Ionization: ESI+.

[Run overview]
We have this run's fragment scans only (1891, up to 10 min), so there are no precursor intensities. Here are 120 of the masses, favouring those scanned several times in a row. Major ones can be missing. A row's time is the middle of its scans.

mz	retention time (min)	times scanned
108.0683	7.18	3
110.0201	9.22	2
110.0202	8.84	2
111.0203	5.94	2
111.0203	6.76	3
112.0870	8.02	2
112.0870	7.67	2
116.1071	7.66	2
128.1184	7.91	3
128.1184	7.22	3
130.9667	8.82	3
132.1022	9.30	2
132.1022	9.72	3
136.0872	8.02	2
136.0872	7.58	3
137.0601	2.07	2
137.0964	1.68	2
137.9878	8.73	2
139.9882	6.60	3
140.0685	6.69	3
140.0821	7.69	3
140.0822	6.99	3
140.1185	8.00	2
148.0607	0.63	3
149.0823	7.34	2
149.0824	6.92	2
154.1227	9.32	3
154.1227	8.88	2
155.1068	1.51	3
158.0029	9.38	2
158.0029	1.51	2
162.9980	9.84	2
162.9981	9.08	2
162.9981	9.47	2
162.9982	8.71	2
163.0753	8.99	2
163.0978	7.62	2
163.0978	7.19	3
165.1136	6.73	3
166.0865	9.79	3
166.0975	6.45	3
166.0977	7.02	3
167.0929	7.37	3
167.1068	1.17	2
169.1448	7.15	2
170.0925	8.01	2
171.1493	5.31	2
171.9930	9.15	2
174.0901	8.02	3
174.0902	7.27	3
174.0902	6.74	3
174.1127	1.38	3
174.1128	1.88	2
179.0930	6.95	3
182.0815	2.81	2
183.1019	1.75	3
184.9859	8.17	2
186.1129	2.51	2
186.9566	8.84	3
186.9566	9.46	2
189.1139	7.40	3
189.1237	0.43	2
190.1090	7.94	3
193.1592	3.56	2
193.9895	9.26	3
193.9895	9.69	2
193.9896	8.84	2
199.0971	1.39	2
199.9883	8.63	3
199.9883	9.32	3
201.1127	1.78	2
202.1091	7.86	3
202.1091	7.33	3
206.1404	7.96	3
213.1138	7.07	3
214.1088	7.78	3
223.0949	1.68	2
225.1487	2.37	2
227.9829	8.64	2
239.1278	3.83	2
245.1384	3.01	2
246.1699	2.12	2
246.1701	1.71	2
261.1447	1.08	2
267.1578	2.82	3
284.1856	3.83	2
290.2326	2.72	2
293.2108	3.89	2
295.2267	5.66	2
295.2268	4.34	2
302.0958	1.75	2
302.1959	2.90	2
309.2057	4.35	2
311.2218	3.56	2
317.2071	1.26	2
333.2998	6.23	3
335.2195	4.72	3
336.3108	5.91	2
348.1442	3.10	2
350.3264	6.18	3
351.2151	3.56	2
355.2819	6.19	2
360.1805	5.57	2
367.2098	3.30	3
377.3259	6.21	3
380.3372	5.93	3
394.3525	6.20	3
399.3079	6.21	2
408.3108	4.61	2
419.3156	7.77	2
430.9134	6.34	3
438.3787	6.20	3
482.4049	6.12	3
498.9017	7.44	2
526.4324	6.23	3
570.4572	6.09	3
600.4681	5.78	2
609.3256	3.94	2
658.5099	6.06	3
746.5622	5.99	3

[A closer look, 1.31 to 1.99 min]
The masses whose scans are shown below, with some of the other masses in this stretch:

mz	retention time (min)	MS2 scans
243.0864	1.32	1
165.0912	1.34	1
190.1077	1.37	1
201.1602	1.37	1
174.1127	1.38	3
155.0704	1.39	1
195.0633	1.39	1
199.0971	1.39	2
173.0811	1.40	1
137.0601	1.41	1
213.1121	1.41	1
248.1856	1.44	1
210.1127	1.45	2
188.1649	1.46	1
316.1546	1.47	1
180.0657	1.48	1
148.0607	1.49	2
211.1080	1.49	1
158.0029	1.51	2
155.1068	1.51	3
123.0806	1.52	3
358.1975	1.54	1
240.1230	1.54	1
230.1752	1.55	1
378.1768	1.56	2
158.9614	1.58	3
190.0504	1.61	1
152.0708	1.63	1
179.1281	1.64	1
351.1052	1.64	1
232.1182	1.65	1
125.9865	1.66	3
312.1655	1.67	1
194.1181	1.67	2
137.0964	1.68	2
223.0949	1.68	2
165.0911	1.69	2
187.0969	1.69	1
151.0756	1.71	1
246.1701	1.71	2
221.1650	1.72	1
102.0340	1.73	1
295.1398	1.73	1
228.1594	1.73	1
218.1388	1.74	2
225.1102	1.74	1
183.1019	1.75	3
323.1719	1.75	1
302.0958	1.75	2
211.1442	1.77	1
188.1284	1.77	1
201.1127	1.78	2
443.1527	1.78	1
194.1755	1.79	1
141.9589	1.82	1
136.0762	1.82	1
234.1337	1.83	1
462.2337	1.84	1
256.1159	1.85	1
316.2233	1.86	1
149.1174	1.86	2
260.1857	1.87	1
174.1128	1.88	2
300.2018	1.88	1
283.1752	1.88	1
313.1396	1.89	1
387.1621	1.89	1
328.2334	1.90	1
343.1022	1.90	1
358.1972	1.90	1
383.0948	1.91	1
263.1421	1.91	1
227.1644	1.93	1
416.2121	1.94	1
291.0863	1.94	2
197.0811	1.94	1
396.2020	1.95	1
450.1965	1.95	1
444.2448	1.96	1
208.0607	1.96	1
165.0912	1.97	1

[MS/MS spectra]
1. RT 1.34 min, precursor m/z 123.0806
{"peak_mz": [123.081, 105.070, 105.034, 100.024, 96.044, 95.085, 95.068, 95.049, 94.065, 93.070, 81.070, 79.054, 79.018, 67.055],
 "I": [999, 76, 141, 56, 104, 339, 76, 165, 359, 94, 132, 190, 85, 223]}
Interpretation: Ion C8H11O+, likely [M+H]+ of C8H10O; structure open.
Annotated peaks: 123.081 = precursor | 105.070 = C8H9+ | 95.085 = C7H11+ | 95.049 = C6H7O+ | 93.070 = C7H9+ | 81.070 = C6H9+ | 79.054 = C6H7+ | 79.018 = C5H3O+ | 67.055 = C5H7+

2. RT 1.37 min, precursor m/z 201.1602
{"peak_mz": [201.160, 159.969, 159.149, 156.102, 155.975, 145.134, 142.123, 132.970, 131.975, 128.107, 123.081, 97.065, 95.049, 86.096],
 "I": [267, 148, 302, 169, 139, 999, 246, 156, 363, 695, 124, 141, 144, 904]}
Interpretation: Ion C10H21N2O2+, likely [M+H]+ of C10H20N2O2; structure open.
Annotated peaks: 201.160 = precursor | 159.149 = C8H19N2O+ | 156.102 = C8H14NO2+ | 145.134 = C7H17N2O+ | 142.123 = C8H16NO+ | 128.107 = C7H14NO+ | 123.081 = C8H11O+ | 97.065 = C6H9O+ | 95.049 = C6H7O+ | 86.096 = C5H12N+
Possible structures for C10H20N2O2 [M+H]+ (probability): CCC(=O)NCCCCCNC(C)=O (in silico): 13% | not listed: 87%

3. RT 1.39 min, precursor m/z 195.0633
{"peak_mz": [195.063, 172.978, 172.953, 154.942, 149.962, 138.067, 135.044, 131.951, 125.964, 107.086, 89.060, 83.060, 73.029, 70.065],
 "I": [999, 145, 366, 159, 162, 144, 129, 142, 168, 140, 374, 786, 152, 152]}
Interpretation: Fragments with one fitting formula: 138.067 C6H8N3O+, 89.060 C4H9O2+, 83.060 C4H7N2+, 73.029 C3H5O2+. Often a marker: 89.060 (polyethylene glycol unit); isomers are possible.

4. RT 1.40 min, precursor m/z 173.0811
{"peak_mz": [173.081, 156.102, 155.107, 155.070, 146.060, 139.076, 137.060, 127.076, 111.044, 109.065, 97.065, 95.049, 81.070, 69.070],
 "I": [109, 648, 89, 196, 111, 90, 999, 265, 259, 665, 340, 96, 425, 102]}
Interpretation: Ion C8H13O4+, likely [M+H]+ of C8H12O4; structure open.
Annotated peaks: 173.081 = precursor | 155.070 = C8H11O3+ | 137.060 = C8H9O2+ | 127.076 = C7H11O2+ | 111.044 = C6H7O2+ | 109.065 = C7H9O+ | 97.065 = C6H9O+ | 95.049 = C6H7O+ | 81.070 = C6H9+ | 69.070 = C5H9+

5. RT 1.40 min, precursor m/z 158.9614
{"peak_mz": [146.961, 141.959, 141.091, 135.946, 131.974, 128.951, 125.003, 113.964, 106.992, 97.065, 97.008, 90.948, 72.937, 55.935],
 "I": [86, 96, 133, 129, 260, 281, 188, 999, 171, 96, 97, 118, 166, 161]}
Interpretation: Likely salt cluster ion.

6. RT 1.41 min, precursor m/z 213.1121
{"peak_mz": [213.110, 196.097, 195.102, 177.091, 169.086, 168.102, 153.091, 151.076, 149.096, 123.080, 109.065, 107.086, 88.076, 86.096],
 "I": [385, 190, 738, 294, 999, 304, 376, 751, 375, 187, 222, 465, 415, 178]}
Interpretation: Losses from the precursor: H2O to 195.102, 2 H2O to 177.091, C2H4O2 to 153.091, CH2O2 + H2O to 149.096. Fragments with one fitting formula: 153.091 C9H13O2+, 151.076 C9H11O2+, 149.096 C10H13O+, 123.080 C8H11O+, 109.065 C7H9O+, 107.086 C8H11+, 88.076 C4H10NO+.

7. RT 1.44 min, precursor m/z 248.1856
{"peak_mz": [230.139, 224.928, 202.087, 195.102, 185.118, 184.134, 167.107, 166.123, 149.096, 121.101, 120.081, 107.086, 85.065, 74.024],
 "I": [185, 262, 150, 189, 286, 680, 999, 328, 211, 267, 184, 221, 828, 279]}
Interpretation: Ion formula probably C12H26NO4+.
Annotated peaks: 185.118 = C10H17O3+ | 184.134 = C10H18NO2+ | 167.107 = C10H15O2+ | 166.123 = C10H16NO+ | 149.096 = C10H13O+ | 121.101 = C9H13+ | 120.081 = C8H10N+ | 107.086 = C8H11+ | 85.065 = C5H9O+ | 74.024 = C2H4NO2+

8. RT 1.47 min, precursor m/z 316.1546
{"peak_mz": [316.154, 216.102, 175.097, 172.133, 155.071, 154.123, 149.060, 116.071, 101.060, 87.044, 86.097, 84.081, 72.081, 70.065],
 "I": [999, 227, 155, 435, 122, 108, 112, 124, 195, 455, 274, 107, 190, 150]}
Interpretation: Ion formula probably C18H22NO4+.
Annotated peaks: 316.154 = precursor | 216.102 = C13H14NO2+ | 175.097 = C8H15O4+ | 155.071 = C8H11O3+ | 154.123 = C9H16NO+ | 149.060 = C9H9O2+ | 116.071 = C5H10NO2+ | 101.060 = C5H9O2+ | 87.044 = C4H7O2+ | 86.097 = C5H12N+ | 84.081 = C5H10N+ | 72.081 = C4H10N+ | 70.065 = C4H8N+

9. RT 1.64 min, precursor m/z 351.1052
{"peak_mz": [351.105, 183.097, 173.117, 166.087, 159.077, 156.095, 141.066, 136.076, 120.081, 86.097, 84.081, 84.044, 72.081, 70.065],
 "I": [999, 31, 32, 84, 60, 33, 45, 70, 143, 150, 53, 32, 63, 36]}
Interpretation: Fragments with one fitting formula: 173.117 C9H17O3+, 166.087 C9H12NO2+, 159.077 C6H11N2O3+, 141.066 C6H9N2O2+, 136.076 C8H10NO+, 120.081 C8H10N+, 86.097 C5H12N+, 84.081 C5H10N+, 84.044 C4H6NO+, 72.081 C4H10N+, 70.065 C4H8N+. Often a marker: 136.076 (tyrosine immonium), 120.081 (phenylalanine immonium), 86.097 (leucine or isoleucine immonium); isomers are possible.

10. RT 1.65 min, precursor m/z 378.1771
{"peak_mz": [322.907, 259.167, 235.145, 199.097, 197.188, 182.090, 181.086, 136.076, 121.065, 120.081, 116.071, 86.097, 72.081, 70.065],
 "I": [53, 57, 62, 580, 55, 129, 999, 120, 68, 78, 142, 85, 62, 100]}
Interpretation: Ion C16H28NO9+, likely [M+NH4]+ of C16H24O9; structure open.
Annotated peaks: 199.097 = C10H15O4+ | 181.086 = C10H13O3+ | 121.065 = C8H9O+

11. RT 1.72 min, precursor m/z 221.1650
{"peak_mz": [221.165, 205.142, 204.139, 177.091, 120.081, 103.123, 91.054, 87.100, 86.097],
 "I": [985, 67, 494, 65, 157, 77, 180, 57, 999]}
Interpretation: Ion C13H21N2O+, likely [M+H]+ of C13H20N2O; structure open. Likely class: Benzene and substituted derivatives.
Annotated peaks: 221.165 = precursor | 204.139 = C13H18NO+ | 120.081 = C8H10N+ | 103.123 = C5H15N2+ | 91.054 = C7H7+ | 86.097 = C5H12N+
Possible structures for C13H20N2O [M+H]+ (probability): N-(5-aminopentyl)-2-phenylacetamide, NCCCCCNC(=O)Cc1ccccc1 (in silico): 23% | not listed: 77%

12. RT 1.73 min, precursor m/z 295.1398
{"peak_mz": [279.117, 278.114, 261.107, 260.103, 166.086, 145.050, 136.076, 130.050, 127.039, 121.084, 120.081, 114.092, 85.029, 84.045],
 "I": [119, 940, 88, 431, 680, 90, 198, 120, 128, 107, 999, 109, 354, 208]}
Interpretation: Ion C13H19N4O4+, likely [M+NH4]+ of C13H15N3O4; structure open. A better scan would help confirm this.
Annotated peaks: 278.114 = C13H16N3O4+ | 260.103 = C13H14N3O3+ | 166.086 = C9H12NO2+ | 136.076 = C8H10NO+ | 130.050 = C5H8NO3+ | 127.039 = C6H7O3+ | 120.081 = C8H10N+ | 114.092 = C6H12NO+ | 85.029 = C4H5O2+ | 84.045 = C4H6NO+

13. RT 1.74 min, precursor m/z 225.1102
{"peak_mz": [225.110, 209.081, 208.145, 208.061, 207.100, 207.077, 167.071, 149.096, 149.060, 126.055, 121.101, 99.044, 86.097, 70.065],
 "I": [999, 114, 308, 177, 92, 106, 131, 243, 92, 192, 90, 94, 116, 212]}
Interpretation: Losses from the precursor: H2O to 207.100. Fragments with one fitting formula: 167.071 C9H11O3+, 99.044 C5H7O2+, 86.097 C5H12N+, 70.065 C4H8N+. Often a marker: 86.097 (leucine or isoleucine immonium), 70.065 (proline immonium); isomers are possible.

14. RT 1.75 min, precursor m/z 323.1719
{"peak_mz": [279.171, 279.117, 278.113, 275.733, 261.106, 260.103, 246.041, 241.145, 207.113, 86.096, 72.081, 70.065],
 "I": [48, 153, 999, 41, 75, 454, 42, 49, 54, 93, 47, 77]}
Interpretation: Ion C15H23N4O4+, likely [M+H]+ of C15H22N4O4; structure open. A better scan would help confirm this.
Annotated peaks: 278.113 = C13H16N3O4+ | 260.103 = C13H14N3O3+ | 241.145 = C14H17N4+ | 207.113 = C11H15N2O2+ | 86.096 = C5H12N+ | 72.081 = C4H10N+ | 70.065 = C4H8N+

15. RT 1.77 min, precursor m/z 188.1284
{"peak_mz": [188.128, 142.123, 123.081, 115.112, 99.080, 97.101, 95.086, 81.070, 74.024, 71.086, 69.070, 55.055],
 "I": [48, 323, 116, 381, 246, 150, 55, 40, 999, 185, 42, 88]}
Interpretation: Likely 2-amino-4-oxononanoic acid, CCCCCC(=O)CC(N)C(=O)O (C9H17NO3, [M+H]+). Likely class: Carboxylic acids and derivatives.
Annotated peaks: 188.128 = precursor | 142.123 = C8H16NO+ | 123.081 = C8H11O+ | 115.112 = C7H15O+ (*CC(=O)CCCCC) | 99.080 = C6H11O+ (*C(=O)CCCCC) | 97.101 = C7H13+ | 95.086 = C7H11+ | 81.070 = C6H9+ | 74.024 = C2H4NO2+ | 71.086 = C5H11+ (*CCCCC) | 69.070 = C5H9+ | 55.055 = C4H7+
Possible structures for C9H17NO3 [M+H]+ (probability): 2-amino-4-oxononanoic acid, CCCCCC(=O)CC(N)C(=O)O: 70% | not listed: 30%

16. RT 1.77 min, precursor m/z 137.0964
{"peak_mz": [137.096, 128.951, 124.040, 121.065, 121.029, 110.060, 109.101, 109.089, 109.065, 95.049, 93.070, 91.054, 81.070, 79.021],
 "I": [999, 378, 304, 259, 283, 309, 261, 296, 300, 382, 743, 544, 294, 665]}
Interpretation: Ion formula probably C9H13O+.

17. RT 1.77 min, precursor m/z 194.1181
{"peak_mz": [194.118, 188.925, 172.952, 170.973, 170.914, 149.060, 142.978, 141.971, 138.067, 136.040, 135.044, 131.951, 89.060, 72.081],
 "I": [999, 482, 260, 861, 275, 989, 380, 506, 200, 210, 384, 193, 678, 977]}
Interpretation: Ion C11H16NO2+, likely [M+H]+ of C11H15NO2; structure open.

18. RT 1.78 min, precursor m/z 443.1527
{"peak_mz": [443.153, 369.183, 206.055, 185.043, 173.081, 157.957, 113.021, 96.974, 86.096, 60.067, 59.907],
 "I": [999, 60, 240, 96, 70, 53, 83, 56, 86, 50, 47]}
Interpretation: Fragments with one fitting formula: 173.081 C8H13O4+, 86.096 C5H12N+. Often a marker: 86.096 (leucine or isoleucine immonium); isomers are possible.

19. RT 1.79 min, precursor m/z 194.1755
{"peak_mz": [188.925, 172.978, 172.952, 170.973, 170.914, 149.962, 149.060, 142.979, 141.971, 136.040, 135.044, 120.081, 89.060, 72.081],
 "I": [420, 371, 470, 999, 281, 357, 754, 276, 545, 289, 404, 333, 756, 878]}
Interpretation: No annotation.

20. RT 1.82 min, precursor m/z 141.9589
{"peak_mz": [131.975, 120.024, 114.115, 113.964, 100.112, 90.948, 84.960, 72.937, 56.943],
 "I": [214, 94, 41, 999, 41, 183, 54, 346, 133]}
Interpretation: Likely inorganic or metal-containing ion.

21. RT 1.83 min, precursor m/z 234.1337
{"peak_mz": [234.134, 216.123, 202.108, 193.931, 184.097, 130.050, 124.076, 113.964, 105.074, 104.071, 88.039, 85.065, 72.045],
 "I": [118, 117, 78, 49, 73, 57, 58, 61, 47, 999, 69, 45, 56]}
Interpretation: [M+H]+ of C10H19NO5; best candidate, uncertain: Methyl pantothenate, COC(=O)CCNC(=O)C(O)C(C)(C)CO.
Annotated peaks: 234.134 = precursor | 216.123 = C10H18NO4+ | 202.108 = C9H16NO4+ | 184.097 = C9H14NO3+ | 130.050 = C5H8NO3+ | 124.076 = C7H10NO+ | 104.071 = C4H10NO2+ | 88.039 = C3H6NO2+ | 85.065 = C5H9O+ | 72.045 = C3H6NO+
Possible structures for C10H19NO5 [M+H]+ (probability): Methyl pantothenate, COC(=O)CCNC(=O)C(O)C(C)(C)CO: 64% | not listed: 36%

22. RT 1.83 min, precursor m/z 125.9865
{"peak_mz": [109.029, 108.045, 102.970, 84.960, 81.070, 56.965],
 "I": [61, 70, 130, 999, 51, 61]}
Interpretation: Reads as calcium adduct ion (CaC3H4NO2+).

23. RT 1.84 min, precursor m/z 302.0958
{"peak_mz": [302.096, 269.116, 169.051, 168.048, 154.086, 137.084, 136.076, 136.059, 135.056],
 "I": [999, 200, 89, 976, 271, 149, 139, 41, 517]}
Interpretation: [M+H]+ of C15H15N3O2S; best candidate, uncertain: Cc1c[nH]c(CSc2nc3ccc(O)cc3[nH]2)c(C)c1=O.
Annotated peaks: 302.096 = precursor | 269.116 = C15H15N3O2+• | 168.048 = C8H10NOS+ | 154.086 = C8H12NO2+ | 137.084 = C8H11NO+• | 136.076 = C8H10NO+ | 135.056 = C7H7N2O+
Possible structures for C15H15N3O2S [M+H]+ (probability): Cc1c[nH]c(CSc2nc3ccc(O)cc3[nH]2)c(C)c1=O: 58% | COc1ccnc(CSc2nc3c(O)cccc3[nH]2)c1C (in silico): 4% | not listed: 38%

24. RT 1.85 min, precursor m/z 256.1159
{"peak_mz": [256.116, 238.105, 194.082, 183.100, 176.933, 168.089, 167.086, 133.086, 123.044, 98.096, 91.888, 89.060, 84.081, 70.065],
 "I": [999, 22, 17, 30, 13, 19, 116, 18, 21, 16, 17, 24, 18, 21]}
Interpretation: Elutes with scan 21, and together they fit one molecule, C10H19NO5, as [M+H]+ there and [M+Na]+ here. The ion is then C10H19NNaO5+.
Annotated peaks: 256.116 = precursor | 238.105 = C10H17NNaO4+ | 183.100 = C8H16NaO3+ | 133.086 = C6H13O3+ | 123.044 = C7H7O2+ | 98.096 = C6H12N+ | 89.060 = C4H9O2+ | 84.081 = C5H10N+ | 70.065 = C4H8N+

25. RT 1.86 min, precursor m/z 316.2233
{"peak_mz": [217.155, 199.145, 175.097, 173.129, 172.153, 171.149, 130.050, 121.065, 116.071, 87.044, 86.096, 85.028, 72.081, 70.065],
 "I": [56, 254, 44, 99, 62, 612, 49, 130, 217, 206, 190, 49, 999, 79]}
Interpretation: [M+H]+ of C15H29N3O4; a weak lead is CC(C)C(N)C(=O)NC(C(=O)NC(C(=O)O)C(C)C)C(C)C or something close to it. Likely class: Polypeptides.
Annotated peaks: 217.155 = C10H21N2O3+ | 199.145 = C10H19N2O2+ | 175.097 = C8H15O4+ | 173.129 = C8H17N2O2+ | 171.149 = C9H19N2O+ | 130.050 = C5H8NO3+ | 121.065 = C8H9O+ | 116.071 = C5H10NO2+ | 87.044 = C4H7O2+ | 86.096 = C5H12N+ | 85.028 = C4H5O2+ | 72.081 = C4H10N+ | 70.065 = C4H8N+

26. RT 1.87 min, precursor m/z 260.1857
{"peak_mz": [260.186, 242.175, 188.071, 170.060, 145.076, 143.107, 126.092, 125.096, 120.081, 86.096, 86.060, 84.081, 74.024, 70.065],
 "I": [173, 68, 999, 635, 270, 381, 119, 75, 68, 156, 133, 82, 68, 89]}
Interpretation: Ion formula probably C13H26NO4+. A better scan would help confirm this. Much of the strong signal is not assigned to this ion.

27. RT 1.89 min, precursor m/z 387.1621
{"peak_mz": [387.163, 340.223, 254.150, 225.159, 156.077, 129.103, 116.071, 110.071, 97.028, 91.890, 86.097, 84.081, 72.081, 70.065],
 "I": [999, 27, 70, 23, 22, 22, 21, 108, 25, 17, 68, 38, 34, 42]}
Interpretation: Tentative formulas, best first: C14H23N6O7+, score 0.20. Fragments with one fitting formula: 156.077 C6H10N3O2+, 129.103 C6H13N2O+, 116.071 C5H10NO2+, 110.071 C5H8N3+, 97.028 C5H5O2+, 86.097 C5H12N+, 84.081 C5H10N+, 72.081 C4H10N+, 70.065 C4H8N+. Often a marker: 110.071 (histidine immonium), 86.097 (leucine or isoleucine immonium), 84.081 (lysine or pipecolate immonium); isomers are possible.

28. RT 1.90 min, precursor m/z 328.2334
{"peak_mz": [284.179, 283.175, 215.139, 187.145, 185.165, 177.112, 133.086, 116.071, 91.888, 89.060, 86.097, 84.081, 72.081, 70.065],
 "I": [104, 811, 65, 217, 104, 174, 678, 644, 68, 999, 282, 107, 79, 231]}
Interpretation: Ion formula probably C14H34NO7+.
Annotated peaks: 283.175 = C12H27O7+ | 177.112 = C8H17O4+ | 133.086 = C6H13O3+ | 89.060 = C4H9O2+

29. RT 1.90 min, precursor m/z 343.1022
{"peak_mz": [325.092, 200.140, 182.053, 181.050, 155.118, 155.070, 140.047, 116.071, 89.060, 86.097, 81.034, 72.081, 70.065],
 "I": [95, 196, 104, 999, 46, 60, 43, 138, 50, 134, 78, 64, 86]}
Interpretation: Losses from the precursor: C6H10O5 to 181.050. Fragments with one fitting formula: 155.070 C8H11O3+, 116.071 C5H10NO2+, 86.097 C5H12N+, 81.034 C5H5O+, 72.081 C4H10N+, 70.065 C4H8N+.

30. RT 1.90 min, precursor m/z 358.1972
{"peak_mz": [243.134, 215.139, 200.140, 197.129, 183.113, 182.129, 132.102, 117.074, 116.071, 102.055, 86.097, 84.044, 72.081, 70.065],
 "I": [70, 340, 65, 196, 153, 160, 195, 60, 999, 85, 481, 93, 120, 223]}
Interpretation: [M+H]+ of C16H27N3O6; a weak lead is Glu-Ile-Pro, CCC(C)C(NC(=O)C(N)CCC(=O)O)C(=O)N1CCCC1C(=O)O or something close to it.
Annotated peaks: 243.134 = C11H19N2O4+ | 215.139 = C10H19N2O3+ | 200.140 = C9H18N3O2+ | 197.129 = C10H17N2O2+ | 183.113 = C9H15N2O2+ | 182.129 = C9H16N3O+ | 132.102 = C6H14NO2+ | 116.071 = C5H10NO2+ | 102.055 = C4H8NO2+ | 86.097 = C5H12N+ | 84.044 = C4H6NO+ | 72.081 = C4H10N+ | 70.065 = C4H8N+
Possible structures for C16H27N3O6 [M+H]+ (probability): Glu-Ile-Pro, CCC(C)C(NC(=O)C(N)CCC(=O)O)C(=O)N1CCCC1C(=O)O: 24% | Glu-Leu-Pro, CC(C)CC(NC(=O)C(N)CCC(=O)O)C(=O)N1CCCC1C(=O)O: 11% | not listed: 65%

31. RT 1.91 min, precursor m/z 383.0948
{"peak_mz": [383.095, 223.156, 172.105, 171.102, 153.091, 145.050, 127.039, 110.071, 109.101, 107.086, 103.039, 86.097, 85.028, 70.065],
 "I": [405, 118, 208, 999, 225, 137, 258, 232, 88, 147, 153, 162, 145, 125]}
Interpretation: Tentative formulas, best first: C13H15N6O8+, score 0.11. Fragments with one fitting formula: 171.102 C9H15O3+, 153.091 C9H13O2+, 145.050 C6H9O4+, 127.039 C6H7O3+, 110.071 C5H8N3+, 109.101 C8H13+, 107.086 C8H11+, 103.039 C4H7O3+, 86.097 C5H12N+, 85.028 C4H5O2+, 70.065 C4H8N+. Often a marker: 110.071 (histidine immonium), 86.097 (leucine or isoleucine immonium); isomers are possible.

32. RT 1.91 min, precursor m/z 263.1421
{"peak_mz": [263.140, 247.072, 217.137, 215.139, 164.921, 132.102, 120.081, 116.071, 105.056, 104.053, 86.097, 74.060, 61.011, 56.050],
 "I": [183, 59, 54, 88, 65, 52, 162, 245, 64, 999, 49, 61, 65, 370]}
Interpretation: Ion C11H23N2O3S+, likely [M+H]+ of C11H22N2O3S; structure open.
Annotated peaks: 263.140 = precursor | 217.137 = C10H21N2OS+ | 215.139 = C10H19N2O3+ | 132.102 = C6H14NO2+ | 120.081 = C8H10N+ | 116.071 = C5H10NO2+ | 104.053 = C4H10NS+ | 86.097 = C5H12N+ | 74.060 = C3H8NO+ | 61.011 = C2H5S+ | 56.050 = C3H6N+
Possible structures for C11H22N2O3S [M+H]+ (probability): Met-Leu, CSCCC(N)C(=O)NC(CC(C)C)C(=O)O: 21% | methionylisoleucine, CCC(C)C(NC(=O)C(N)CCSC)C(=O)O: 16% | not listed: 63%

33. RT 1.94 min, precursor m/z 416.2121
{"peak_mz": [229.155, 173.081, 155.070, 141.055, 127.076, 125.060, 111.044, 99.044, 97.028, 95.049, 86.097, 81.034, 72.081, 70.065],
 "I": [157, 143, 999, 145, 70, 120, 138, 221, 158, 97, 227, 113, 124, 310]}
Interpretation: Composition C16H34NO11+; not identified further.
Annotated peaks: 173.081 = C8H13O4+ | 155.070 = C8H11O3+ | 141.055 = C7H9O3+ | 127.076 = C7H11O2+ | 125.060 = C7H9O2+ | 111.044 = C6H7O2+ | 99.044 = C5H7O2+ | 97.028 = C5H5O2+ | 95.049 = C6H7O+ | 81.034 = C5H5O+

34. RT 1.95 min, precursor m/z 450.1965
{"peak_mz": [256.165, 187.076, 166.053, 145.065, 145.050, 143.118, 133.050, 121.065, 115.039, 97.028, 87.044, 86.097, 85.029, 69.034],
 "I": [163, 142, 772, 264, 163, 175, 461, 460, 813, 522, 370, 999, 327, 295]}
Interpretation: Composition C19H32NO11+; not identified further.
Annotated peaks: 187.076 = C12H11O2+ | 145.065 = C10H9O+ | 145.050 = C6H9O4+ | 133.050 = C5H9O4+ | 121.065 = C8H9O+ | 115.039 = C5H7O3+ | 97.028 = C5H5O2+ | 87.044 = C4H7O2+ | 85.029 = C4H5O2+ | 69.034 = C4H5O+

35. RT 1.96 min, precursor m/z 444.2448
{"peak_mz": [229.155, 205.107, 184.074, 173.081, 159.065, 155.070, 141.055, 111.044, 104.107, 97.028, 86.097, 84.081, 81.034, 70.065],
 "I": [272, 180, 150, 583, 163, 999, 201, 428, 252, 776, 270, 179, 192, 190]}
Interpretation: Composition C18H38NO11+; not identified further.
Annotated peaks: 205.107 = C9H17O5+ | 173.081 = C8H13O4+ | 159.065 = C7H11O4+ | 155.070 = C8H11O3+ | 141.055 = C7H9O3+ | 111.044 = C6H7O2+ | 97.028 = C5H5O2+ | 81.034 = C5H5O+

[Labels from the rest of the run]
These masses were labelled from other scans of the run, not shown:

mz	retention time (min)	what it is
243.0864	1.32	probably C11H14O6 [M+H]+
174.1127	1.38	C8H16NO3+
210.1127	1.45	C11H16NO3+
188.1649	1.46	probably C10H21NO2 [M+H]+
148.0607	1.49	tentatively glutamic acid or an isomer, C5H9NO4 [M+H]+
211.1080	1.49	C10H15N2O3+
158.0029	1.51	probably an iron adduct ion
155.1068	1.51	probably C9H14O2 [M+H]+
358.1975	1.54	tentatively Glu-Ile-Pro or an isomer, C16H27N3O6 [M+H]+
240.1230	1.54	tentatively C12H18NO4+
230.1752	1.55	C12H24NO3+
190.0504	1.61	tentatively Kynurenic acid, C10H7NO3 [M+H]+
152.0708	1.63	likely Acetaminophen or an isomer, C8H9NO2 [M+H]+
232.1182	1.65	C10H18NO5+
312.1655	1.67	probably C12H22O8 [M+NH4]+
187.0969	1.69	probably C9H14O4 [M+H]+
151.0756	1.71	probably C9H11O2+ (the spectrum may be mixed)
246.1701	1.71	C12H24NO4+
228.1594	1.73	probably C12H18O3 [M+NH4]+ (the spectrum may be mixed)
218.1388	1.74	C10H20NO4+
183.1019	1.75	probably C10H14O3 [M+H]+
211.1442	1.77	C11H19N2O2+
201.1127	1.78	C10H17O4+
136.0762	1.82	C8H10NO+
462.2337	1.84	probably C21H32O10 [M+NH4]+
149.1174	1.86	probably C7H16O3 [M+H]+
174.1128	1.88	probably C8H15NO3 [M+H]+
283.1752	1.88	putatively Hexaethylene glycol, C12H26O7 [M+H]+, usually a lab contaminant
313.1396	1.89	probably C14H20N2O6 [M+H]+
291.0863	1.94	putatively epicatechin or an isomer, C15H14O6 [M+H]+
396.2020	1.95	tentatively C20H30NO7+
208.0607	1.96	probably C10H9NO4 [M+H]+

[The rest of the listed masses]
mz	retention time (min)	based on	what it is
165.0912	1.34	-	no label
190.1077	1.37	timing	probably [M+NH4]+ of the molecule that gives 173.0811 (C8H12O4)
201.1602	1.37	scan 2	probably C10H20N2O2 [M+H]+
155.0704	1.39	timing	probably [M+H-H2O]+ of the molecule that gives 173.0811 (C8H12O4)
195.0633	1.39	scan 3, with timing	probably [M+Na]+ of the molecule that gives 173.0811 (C8H12O4)
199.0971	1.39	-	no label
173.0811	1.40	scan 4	probably C8H12O4 [M+H]+
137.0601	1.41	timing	probably [M+H-2H2O]+ of the molecule that gives 173.0811 (C8H12O4)
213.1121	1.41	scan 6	no label
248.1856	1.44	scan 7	tentatively C12H26NO4+
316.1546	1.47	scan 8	tentatively C18H22NO4+
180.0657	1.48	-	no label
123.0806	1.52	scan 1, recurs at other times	probably C8H10O [M+H]+ (perhaps background, or a peak's tail)
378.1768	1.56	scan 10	probably C16H24O9 [M+NH4]+
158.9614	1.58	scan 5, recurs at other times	probably a salt cluster ion (perhaps background, or a peak's tail)
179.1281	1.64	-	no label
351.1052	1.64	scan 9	no label
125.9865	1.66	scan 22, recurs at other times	probably a calcium adduct ion (perhaps background, or a peak's tail)
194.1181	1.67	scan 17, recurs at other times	probably C11H15NO2 [M+H]+ (perhaps background, or a peak's tail)
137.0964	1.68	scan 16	tentatively C9H13O+
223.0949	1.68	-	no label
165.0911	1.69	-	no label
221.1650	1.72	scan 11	probably C13H20N2O [M+H]+
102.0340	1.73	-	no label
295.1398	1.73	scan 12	probably C13H15N3O4 [M+NH4]+
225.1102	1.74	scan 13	no label
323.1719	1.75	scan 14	probably C15H22N4O4 [M+H]+
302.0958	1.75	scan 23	tentatively Cc1c[nH]c(CSc2nc3ccc(O)cc3[nH]2)c(C)c1=O, C15H15N3O2S [M+H]+
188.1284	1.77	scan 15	likely 2-amino-4-oxononanoic acid, C9H17NO3 [M+H]+
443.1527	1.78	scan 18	no label
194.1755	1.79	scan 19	no label
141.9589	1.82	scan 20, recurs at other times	probably an inorganic or metal-containing ion (perhaps background, or a peak's tail)
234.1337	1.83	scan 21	tentatively Methyl pantothenate, C10H19NO5 [M+H]+
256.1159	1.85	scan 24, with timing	probably [M+Na]+ of the molecule that gives 234.1337 (tentatively Methyl pantothenate)
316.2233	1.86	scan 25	tentatively CC(C)C(N)C(=O)NC(C(=O)NC(C(=O)O)C(C)C)C(C)C or an isomer, C15H29N3O4 [M+H]+
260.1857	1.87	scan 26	tentatively C13H26NO4+ (the spectrum may be mixed)
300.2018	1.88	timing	probably [M+NH4]+ of the molecule that gives 283.1752 (putatively Hexaethylene glycol), usually a lab contaminant
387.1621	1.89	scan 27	no label
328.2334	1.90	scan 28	tentatively C14H34NO7+
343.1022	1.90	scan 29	no label
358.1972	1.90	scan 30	tentatively Glu-Ile-Pro or an isomer, C16H27N3O6 [M+H]+
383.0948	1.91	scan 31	no label
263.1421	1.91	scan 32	probably C11H22N2O3S [M+H]+
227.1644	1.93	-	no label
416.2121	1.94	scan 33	C16H34NO11+
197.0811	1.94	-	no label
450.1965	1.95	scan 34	C19H32NO11+
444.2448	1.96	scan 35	C18H38NO11+
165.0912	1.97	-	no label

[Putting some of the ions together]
- At 1.40 min, 5 masses probably come from one molecule, C8H12O4: 173.0811 [M+H]+, 195.0633 [M+Na]+, 190.1077 [M+NH4]+, 155.0704 [M+H-H2O]+ and 137.0601 [M+H-2H2O]+.
- At 1.83 min, 2 masses probably come from one molecule, tentatively Methyl pantothenate (C10H19NO5): 234.1337 [M+H]+ and 256.1159 [M+Na]+.
- At 1.88 min, 2 masses probably come from one molecule, putatively Hexaethylene glycol (C12H26O7), usually a lab contaminant: 283.1752 [M+H]+ and 300.2018 [M+NH4]+.